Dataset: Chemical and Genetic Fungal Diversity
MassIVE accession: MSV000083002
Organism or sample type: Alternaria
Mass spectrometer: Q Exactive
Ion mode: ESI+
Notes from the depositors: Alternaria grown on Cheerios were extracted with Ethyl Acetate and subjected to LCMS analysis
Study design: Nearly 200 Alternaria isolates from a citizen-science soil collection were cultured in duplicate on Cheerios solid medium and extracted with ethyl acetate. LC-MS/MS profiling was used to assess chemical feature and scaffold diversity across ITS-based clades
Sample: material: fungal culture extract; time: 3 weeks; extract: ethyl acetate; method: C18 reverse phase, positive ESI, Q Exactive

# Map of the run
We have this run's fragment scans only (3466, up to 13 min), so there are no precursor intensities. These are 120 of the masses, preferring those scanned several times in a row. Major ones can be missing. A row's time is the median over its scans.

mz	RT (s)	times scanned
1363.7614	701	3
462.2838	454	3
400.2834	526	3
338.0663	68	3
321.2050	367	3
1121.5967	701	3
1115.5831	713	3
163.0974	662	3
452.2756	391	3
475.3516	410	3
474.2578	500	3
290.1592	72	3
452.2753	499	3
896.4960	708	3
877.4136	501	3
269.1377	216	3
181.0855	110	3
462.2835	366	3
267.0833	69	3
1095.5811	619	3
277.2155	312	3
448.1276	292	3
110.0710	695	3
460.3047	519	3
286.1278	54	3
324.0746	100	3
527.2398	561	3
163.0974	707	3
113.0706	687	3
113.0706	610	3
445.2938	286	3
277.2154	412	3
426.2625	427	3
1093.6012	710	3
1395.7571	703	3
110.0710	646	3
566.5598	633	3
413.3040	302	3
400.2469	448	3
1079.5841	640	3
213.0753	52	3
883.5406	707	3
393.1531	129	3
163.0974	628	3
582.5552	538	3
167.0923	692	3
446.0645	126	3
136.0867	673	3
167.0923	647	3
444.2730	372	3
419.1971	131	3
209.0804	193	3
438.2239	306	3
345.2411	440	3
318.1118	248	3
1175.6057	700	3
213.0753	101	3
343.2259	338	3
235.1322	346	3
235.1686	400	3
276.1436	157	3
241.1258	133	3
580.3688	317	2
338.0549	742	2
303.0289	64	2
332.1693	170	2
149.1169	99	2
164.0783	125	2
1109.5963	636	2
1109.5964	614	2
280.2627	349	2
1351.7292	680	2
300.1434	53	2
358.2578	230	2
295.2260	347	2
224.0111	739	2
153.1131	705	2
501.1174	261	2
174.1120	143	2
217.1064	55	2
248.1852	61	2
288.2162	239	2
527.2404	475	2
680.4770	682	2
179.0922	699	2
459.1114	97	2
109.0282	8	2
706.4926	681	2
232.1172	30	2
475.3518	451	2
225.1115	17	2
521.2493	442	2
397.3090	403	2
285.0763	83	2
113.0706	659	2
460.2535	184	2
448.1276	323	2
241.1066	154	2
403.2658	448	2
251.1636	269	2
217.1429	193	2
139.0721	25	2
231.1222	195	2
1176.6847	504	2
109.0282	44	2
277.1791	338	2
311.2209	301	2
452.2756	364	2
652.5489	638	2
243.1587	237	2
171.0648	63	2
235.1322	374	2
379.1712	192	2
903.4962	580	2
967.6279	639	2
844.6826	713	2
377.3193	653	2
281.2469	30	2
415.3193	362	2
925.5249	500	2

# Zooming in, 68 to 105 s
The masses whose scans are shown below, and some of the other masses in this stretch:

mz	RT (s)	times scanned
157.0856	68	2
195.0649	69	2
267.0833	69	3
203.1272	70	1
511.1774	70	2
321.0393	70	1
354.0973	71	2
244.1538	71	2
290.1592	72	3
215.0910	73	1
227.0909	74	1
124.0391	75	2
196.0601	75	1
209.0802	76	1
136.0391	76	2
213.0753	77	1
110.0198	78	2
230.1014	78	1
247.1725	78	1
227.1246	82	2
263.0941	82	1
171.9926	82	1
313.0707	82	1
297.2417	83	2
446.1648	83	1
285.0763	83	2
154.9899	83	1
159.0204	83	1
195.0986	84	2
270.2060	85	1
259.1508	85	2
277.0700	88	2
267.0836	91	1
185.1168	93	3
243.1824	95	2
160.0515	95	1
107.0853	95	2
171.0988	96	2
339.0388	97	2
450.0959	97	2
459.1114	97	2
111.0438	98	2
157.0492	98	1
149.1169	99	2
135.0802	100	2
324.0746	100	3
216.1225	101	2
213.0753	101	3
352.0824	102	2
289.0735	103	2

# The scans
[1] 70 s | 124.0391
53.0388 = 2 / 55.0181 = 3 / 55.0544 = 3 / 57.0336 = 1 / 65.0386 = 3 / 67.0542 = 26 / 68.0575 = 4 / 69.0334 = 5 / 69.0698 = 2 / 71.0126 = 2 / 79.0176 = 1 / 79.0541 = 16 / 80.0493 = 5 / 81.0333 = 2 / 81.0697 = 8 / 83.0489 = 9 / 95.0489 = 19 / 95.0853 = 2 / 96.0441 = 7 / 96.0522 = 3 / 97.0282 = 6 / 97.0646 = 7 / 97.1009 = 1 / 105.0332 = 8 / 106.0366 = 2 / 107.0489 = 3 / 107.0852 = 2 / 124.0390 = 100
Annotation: Ion formula C6H6NO2+; adduct and structure open. This scan alone may not settle the call.

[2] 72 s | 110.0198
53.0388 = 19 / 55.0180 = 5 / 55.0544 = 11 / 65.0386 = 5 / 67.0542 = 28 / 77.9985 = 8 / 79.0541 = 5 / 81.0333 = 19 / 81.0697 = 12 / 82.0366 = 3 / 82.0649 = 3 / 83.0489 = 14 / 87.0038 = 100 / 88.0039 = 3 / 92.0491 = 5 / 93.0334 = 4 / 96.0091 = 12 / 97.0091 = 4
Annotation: Low-mass fragments fit 65.0386 C5H5+, 55.0180 C3H3O+.

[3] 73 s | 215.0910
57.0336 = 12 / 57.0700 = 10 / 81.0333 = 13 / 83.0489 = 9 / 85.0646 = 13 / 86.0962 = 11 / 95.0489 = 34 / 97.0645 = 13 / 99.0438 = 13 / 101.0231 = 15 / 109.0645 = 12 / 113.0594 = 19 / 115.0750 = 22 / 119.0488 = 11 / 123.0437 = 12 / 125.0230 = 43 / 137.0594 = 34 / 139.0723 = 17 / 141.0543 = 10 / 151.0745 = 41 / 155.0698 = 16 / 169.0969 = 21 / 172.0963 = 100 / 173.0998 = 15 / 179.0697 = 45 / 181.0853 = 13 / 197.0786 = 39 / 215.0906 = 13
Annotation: Losses from the precursor: 2 H2O to 179.0697, C2H4O2 to 155.0698, CH2O2 + H2O to 151.0745. Low-mass fragments fit 169.0969 C8H13N2O2+, 155.0698 C8H11O3+, 141.0543 C7H9O3+, 125.0230 C6H5O3+, 123.0437 C7H7O2+, 115.0750 C6H11O2+, 113.0594 C6H9O2+, 109.0645 C7H9O+, 101.0231 C4H5O3+, 99.0438 C5H7O2+, 97.0645 C6H9O+, 95.0489 C6H7O+, 85.0646 C5H9O+, 83.0489 C5H7O+, 81.0333 C5H5O+, 57.0700 C4H9+, 57.0336 C3H5O+.

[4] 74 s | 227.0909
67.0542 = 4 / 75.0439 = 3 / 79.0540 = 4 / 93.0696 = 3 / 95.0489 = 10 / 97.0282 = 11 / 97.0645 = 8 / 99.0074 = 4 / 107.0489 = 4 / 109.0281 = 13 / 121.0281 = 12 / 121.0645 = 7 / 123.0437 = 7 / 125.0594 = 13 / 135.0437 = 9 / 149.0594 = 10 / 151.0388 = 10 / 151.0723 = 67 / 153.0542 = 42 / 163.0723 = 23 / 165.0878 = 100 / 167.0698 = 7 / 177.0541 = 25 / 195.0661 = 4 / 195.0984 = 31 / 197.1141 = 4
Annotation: Ion C11H15O5+, likely [M+H]+ of C11H14O5; structure open. Some main peaks are unassigned, so the spectrum may be mixed.

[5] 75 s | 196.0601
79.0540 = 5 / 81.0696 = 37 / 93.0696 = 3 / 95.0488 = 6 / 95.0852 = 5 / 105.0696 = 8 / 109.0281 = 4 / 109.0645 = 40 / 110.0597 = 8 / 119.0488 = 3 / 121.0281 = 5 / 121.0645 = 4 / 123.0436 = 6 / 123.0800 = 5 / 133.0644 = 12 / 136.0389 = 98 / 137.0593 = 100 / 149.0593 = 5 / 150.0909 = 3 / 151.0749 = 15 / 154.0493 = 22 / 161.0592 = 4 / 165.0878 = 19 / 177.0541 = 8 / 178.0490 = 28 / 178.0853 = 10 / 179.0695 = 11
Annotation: Ion C9H10NO4+, likely [M+H]+ of C9H9NO4; structure open. Estimated probability 0.96. Likely class: Benzene and substituted derivatives.
Fragment ions: 79.0540 = C6H7+; 81.0696 = C6H9+; 95.0488 = C6H7O+; 105.0696 = C8H9+ (CHNO4 lost); 109.0645 = C7H9O+ (C2HNO3 lost); 110.0597 = C6H8NO+ (C3H2O3 lost); 121.0281 = C7H5O2+ (C2H5NO2 lost); 123.0436 = C7H7O2+ (C2H3NO2 lost); 136.0389 = C7H6NO2+ (C2H4O2 lost); 137.0593 = C8H9O2+ (CHNO2 lost); 154.0493 = C7H8NO3+ (C2H2O lost); 178.0490 = C9H8NO3+ (H2O lost)
Structure candidates for C9H9NO4 [M+H]+, most likely first: 4-acetamidosalicylic acid, CC(=O)Nc1ccc(C(=O)O)c(O)c1 (0.09); N-Acetyl Mesalazine, CC(=O)Nc1ccc(O)c(C(=O)O)c1 (0.07); 3-Acetamido-4-hydroxybenzoic acid, CC(=O)Nc1cc(C(=O)O)ccc1O (0.03); none of these (0.81)

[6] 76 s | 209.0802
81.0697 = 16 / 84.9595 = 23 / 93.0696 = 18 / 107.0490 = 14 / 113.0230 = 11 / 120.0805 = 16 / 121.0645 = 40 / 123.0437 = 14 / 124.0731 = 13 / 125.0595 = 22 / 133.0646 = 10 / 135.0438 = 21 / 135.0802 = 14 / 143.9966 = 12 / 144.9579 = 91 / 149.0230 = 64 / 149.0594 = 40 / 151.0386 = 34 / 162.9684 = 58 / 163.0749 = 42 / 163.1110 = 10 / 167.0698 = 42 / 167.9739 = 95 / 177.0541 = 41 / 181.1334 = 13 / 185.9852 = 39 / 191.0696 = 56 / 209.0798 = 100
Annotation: Losses from the precursor: H2O to 191.0696, CH4O to 177.0541, C2H2O to 167.0698, CH2O2 to 163.0749. Low-mass fragments fit 135.0802 C9H11O+, 125.0595 C7H9O2+, 123.0437 C7H7O2+, 121.0645 C8H9O+, 113.0230 C5H5O3+, 107.0490 C7H7O+, 93.0696 C7H9+, 81.0697 C6H9+.

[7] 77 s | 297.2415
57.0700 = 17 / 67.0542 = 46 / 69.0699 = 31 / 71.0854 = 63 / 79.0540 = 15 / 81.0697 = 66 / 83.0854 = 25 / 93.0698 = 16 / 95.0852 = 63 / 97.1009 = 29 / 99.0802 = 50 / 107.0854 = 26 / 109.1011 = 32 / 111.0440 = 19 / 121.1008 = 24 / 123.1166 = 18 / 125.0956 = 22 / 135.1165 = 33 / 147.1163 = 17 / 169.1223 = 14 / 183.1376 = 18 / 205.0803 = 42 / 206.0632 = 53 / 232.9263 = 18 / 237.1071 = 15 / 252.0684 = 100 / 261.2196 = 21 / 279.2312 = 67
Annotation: Ion formula C18H33O3+; adduct and structure open. Estimated probability 1.00.
Fragment ions: 57.0700 = C4H9+; 67.0542 = C5H7+; 69.0699 = C5H9+; 71.0854 = C5H11+; 79.0540 = C6H7+; 81.0697 = C6H9+; 83.0854 = C6H11+; 93.0698 = C7H9+; 95.0852 = C7H11+; 97.1009 = C7H13+; 99.0802 = C6H11O+; 107.0854 = C8H11+; 109.1011 = C8H13+; 111.0440 = C6H7O2+; 121.1008 = C9H13+; 123.1166 = C9H15+; 125.0956 = C8H13O+; 135.1165 = C10H15+; 147.1163 = C11H15+; 169.1223 = C10H17O2+; 183.1376 = C11H19O2+; 261.2196 = C18H29O+ (2 H2O lost); 279.2312 = C18H31O2+ (H2O lost)

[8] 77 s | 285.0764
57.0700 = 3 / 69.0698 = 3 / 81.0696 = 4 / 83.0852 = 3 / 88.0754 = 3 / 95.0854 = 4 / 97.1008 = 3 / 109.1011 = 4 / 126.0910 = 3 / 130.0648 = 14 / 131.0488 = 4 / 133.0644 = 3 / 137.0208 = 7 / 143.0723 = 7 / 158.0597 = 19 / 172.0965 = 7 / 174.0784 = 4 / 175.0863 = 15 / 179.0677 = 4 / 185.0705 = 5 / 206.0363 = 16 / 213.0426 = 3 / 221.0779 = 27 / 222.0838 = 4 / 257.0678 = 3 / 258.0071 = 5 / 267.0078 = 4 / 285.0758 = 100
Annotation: Low-mass fragments fit 130.0648 C9H8N+, 126.0910 C7H12NO+, 88.0754 C4H10NO+, 83.0852 C6H11+, 81.0696 C6H9+, 69.0698 C5H9+, 57.0700 C4H9+. Often a marker: 130.0648 (indole methylene); isomers are possible.

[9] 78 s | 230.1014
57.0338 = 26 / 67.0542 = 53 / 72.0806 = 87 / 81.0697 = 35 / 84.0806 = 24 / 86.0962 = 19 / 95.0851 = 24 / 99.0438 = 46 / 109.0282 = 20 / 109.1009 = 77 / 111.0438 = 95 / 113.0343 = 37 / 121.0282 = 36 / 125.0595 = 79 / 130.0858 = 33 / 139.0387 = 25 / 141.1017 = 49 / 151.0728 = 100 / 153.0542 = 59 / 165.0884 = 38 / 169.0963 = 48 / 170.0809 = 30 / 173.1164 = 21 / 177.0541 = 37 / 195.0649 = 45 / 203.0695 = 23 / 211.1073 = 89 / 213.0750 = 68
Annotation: Ion formula C10H16NO5+; adduct and structure open. Estimated probability 1.00.
Fragment ions: 57.0338 = C3H5O+; 67.0542 = C5H7+; 81.0697 = C6H9+; 95.0851 = C7H11+; 99.0438 = C5H7O2+; 109.0282 = C6H5O2+; 109.1009 = C8H13+; 111.0438 = C6H7O2+; 121.0282 = C7H5O2+; 125.0595 = C7H9O2+; 139.0387 = C7H7O3+ (C3H9NO2 lost); 153.0542 = C8H9O3+ (C2H7NO2 lost); 170.0809 = C8H12NO3+ (C2H4O2 lost); 177.0541 = C10H9O3+ (2 H2O + NH3 lost); 195.0649 = C10H11O4+ (H2O + NH3 lost); 213.0750 = C10H13O5+ (NH3 lost)

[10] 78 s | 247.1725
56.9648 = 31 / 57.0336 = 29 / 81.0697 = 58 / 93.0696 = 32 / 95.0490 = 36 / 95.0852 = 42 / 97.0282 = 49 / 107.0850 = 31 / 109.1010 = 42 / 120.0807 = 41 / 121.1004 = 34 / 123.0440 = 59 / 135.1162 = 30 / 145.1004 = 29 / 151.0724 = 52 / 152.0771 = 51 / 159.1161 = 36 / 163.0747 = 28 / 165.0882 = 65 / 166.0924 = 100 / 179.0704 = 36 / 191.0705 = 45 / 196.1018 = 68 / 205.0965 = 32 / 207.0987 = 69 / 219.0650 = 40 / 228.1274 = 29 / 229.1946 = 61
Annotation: Ion formula probably C12H24NO4+. The selected precursor is its M+1 isotope peak.

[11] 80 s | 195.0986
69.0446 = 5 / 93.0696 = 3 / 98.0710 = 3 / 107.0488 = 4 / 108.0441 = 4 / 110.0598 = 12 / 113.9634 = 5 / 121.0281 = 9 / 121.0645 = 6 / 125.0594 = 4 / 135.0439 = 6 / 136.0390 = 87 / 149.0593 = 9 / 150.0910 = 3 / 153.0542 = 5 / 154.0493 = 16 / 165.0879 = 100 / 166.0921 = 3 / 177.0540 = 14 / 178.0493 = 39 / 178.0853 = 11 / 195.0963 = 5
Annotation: Ion formula probably C9H16NaO3+. This scan alone may not settle the call. Some main peaks are unassigned, so the spectrum may be mixed.

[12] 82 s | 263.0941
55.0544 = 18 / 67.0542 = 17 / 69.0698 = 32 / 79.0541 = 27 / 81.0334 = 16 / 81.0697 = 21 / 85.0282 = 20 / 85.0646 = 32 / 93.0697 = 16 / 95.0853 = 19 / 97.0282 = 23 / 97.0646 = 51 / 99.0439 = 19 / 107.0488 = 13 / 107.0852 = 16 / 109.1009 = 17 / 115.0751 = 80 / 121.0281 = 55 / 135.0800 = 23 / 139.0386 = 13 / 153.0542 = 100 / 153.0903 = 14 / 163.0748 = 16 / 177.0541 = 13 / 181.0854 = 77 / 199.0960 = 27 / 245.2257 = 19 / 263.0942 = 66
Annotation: Best formula C11H18O5S as [M+H]+; not identified further.
Fragment ions: 55.0544 = C4H7+; 67.0542 = C5H7+; 69.0698 = C5H9+; 79.0541 = C6H7+; 81.0334 = C5H5O+; 81.0697 = C6H9+; 85.0282 = C4H5O2+; 85.0646 = C5H9O+; 93.0697 = C7H9+; 95.0853 = C7H11+; 97.0282 = C5H5O2+; 97.0646 = C6H9O+; 99.0439 = C5H7O2+; 107.0488 = C7H7O+; 107.0852 = C8H11+; 109.1009 = C8H13+; 115.0751 = C6H11O2+; 121.0281 = C7H5O2+; 135.0800 = C9H11O+; 139.0386 = C7H7O3+; 153.0542 = C8H9O3+; 153.0903 = C9H13O2+; 163.0748 = C10H11O2+; 177.0541 = C10H9O3+; 181.0854 = C10H13O3+; 199.0960 = C10H15O4+ (CH4OS lost); 263.0942 = precursor

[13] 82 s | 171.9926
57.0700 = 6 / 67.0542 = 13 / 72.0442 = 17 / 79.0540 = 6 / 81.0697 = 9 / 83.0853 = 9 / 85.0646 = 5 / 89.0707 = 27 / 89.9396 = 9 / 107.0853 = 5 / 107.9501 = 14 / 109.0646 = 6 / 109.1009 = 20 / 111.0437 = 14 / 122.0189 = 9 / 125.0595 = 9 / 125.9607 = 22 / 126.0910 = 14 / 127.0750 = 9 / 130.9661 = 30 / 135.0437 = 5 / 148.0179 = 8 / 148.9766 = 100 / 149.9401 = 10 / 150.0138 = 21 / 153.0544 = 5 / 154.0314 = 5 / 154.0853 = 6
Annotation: Reads as inorganic or metal-containing ion. Estimated probability 0.80.

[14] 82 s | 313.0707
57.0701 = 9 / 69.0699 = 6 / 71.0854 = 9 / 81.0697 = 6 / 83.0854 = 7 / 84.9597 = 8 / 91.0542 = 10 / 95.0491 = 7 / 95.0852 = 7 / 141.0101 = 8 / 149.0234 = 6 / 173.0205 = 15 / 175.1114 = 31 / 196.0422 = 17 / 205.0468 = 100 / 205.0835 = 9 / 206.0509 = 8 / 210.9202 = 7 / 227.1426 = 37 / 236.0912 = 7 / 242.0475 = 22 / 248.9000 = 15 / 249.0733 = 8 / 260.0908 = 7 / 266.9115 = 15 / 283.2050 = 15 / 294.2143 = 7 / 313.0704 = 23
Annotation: Ion formula probably C12H18NaO6S+. The call may need more than this one scan. Some main peaks are unassigned, so the spectrum may be mixed.

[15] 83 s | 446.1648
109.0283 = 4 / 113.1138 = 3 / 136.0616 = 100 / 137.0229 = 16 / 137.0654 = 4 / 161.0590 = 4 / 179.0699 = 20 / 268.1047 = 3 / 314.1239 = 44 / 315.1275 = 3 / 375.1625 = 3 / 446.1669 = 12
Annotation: Losses from the precursor: C5H8O4 to 314.1239. Low-mass fragments fit 136.0616 C5H6N5+. Often a marker: 136.0616 (protonated adenine); isomers are possible.

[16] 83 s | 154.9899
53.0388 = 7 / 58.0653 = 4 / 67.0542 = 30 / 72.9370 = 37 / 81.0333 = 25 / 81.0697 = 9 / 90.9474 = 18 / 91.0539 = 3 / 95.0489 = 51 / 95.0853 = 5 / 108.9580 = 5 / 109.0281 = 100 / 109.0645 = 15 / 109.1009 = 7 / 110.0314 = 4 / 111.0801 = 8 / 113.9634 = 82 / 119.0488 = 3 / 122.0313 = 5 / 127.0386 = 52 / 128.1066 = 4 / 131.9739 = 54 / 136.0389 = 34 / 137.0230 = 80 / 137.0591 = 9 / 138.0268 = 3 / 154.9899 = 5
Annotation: Probably not a sample metabolite as such: iron adduct ion, FeC4H7N2O+. Estimated probability 0.94.

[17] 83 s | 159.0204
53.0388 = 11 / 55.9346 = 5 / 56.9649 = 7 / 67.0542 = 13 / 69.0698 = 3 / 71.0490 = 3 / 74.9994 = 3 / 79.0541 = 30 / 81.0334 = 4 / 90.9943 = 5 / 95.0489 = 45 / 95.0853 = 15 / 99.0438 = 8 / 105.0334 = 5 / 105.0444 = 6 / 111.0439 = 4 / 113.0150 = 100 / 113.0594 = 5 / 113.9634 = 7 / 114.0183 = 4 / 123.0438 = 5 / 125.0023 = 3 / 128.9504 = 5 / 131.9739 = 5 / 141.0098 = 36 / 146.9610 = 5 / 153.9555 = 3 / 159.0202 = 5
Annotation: Ion C7H8ClO2+, likely [M+H]+ of C7H7ClO2; structure open. Estimated probability 0.82.
Fragment ions: 53.0388 = C4H5+; 67.0542 = C5H7+ (C2HClO2 lost); 79.0541 = C6H7+ (CHClO2 lost); 90.9943 = C3H4ClO+ (C4H4O lost); 95.0489 = C6H7O+ (CHClO lost); 99.0438 = C5H7O2+ (C2HCl lost); 105.0334 = C7H5O+; 111.0439 = C6H7O2+ (CHCl lost); 113.0150 = C6H6Cl+ (CH2O2 lost); 123.0438 = C7H7O2+ (HCl lost); 141.0098 = C7H6ClO+ (H2O lost); 159.0202 = precursor
Structure candidates for C7H7ClO2 [M+H]+, most likely first: O=C(O)C=CC=CC=CCl (in silico) (0.13); none of these (0.87)

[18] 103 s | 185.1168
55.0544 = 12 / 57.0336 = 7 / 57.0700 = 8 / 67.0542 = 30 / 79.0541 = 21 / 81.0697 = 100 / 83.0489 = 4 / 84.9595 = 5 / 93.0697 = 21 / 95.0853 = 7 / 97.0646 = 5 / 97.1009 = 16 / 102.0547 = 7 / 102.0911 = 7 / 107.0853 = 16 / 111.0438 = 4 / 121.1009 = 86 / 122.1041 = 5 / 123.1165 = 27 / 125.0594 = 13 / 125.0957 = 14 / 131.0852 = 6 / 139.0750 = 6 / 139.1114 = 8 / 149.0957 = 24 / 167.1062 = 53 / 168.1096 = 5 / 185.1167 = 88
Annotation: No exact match. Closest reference: Loliolide, CC1(C)CC(O)CC2(C)OC(=O)C=C12 ([M+H]+ 197.1172), shifted by -12.0000 (-C). (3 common, 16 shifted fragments) That gives C10H16O3 ([M+H]+). The formula is firmer than the structure.
Fragment ions: 67.0542 = C5H7+; 79.0541 = C6H7+; 81.0697 = C6H9+; 83.0489 = C5H7O+; 93.0697 = C7H9+ (C3H8O3 lost); 95.0853 = C7H11+ (C3H6O3 lost); 97.0646 = C6H9O+ (C4H8O2 lost); 97.1009 = C7H13+ (C3H4O3 lost); 107.0853 = C8H11+ (C2H6O3 lost); 111.0438 = C6H7O2+ (C4H10O lost); 121.1009 = C9H13+ (CH2O2 + H2O lost); 123.1165 = C9H15+ (CH2O3 lost); 125.0594 = C7H9O2+ (C3H8O lost); 125.0957 = C8H13O+ (C2H4O2 lost); 131.0852 = C10H11+ (3 H2O lost); 139.0750 = C8H11O2+ (C2H6O lost); 139.1114 = C9H15O+ (CH2O2 lost); 149.0957 = C10H13O+ (2 H2O lost); 167.1062 = C10H15O2+ (H2O lost); 185.1167 = precursor

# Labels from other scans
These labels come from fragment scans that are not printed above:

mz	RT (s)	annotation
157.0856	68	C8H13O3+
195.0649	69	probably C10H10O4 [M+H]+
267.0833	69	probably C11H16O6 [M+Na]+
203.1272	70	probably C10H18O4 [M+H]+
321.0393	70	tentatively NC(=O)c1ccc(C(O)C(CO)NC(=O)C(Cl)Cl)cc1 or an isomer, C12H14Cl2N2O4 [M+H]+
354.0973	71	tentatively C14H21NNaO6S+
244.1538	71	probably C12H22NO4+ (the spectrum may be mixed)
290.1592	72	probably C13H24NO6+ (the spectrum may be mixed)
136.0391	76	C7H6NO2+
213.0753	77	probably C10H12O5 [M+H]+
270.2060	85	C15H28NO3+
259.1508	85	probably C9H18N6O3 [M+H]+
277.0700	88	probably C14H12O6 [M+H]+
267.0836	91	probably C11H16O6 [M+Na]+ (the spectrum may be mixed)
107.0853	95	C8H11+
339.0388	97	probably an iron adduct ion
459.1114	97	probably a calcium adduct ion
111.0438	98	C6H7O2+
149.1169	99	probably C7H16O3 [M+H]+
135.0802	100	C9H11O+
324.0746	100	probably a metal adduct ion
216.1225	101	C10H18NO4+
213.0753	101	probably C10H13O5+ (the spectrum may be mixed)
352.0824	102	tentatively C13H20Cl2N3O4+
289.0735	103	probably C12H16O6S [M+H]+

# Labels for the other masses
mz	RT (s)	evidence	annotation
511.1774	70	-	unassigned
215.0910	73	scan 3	unassigned
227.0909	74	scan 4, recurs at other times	probably C11H14O5 [M+H]+ (the spectrum may be mixed) (perhaps background, or a peak's tail)
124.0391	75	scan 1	probably C6H6NO2+
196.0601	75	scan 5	probably C9H9NO4 [M+H]+
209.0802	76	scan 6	unassigned
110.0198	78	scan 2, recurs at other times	unassigned (perhaps background, or a peak's tail)
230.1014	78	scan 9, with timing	probably [M+NH4]+ of the molecule that gives 213.0753 (C10H12O5)
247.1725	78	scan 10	perhaps an isotope peak of C12H24NO4+
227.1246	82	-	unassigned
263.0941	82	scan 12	probably C11H18O5S [M+H]+
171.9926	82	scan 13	probably an inorganic or metal-containing ion
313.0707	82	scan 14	tentatively C12H18NaO6S+ (the spectrum may be mixed)
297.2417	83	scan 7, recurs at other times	C18H33O3+ (perhaps background, or a peak's tail)
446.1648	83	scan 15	unassigned
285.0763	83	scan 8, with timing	probably [M+Na]+ of the molecule that gives 263.0941 (C11H18O5S)
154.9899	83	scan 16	probably an iron adduct ion
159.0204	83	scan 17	probably C7H7ClO2 [M+H]+
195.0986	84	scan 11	tentatively C9H16NaO3+ (the spectrum may be mixed)
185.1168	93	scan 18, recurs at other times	probably C10H16O3 [M+H]+ (perhaps background, or a peak's tail)
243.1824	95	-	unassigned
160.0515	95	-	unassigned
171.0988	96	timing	probably [M+Na]+ of the molecule that gives 149.1169 (C7H16O3)
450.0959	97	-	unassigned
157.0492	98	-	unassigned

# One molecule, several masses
- At 77 s, 2 masses probably come from one molecule, C10H12O5: 213.0753 [M+H]+ and 230.1014 [M+NH4]+.
- At 82 s, 2 masses probably come from one molecule, C11H18O5S: 263.0941 [M+H]+ and 285.0763 [M+Na]+.
- At 99 s, 2 masses probably come from one molecule, C7H16O3: 149.1169 [M+H]+ and 171.0988 [M+Na]+.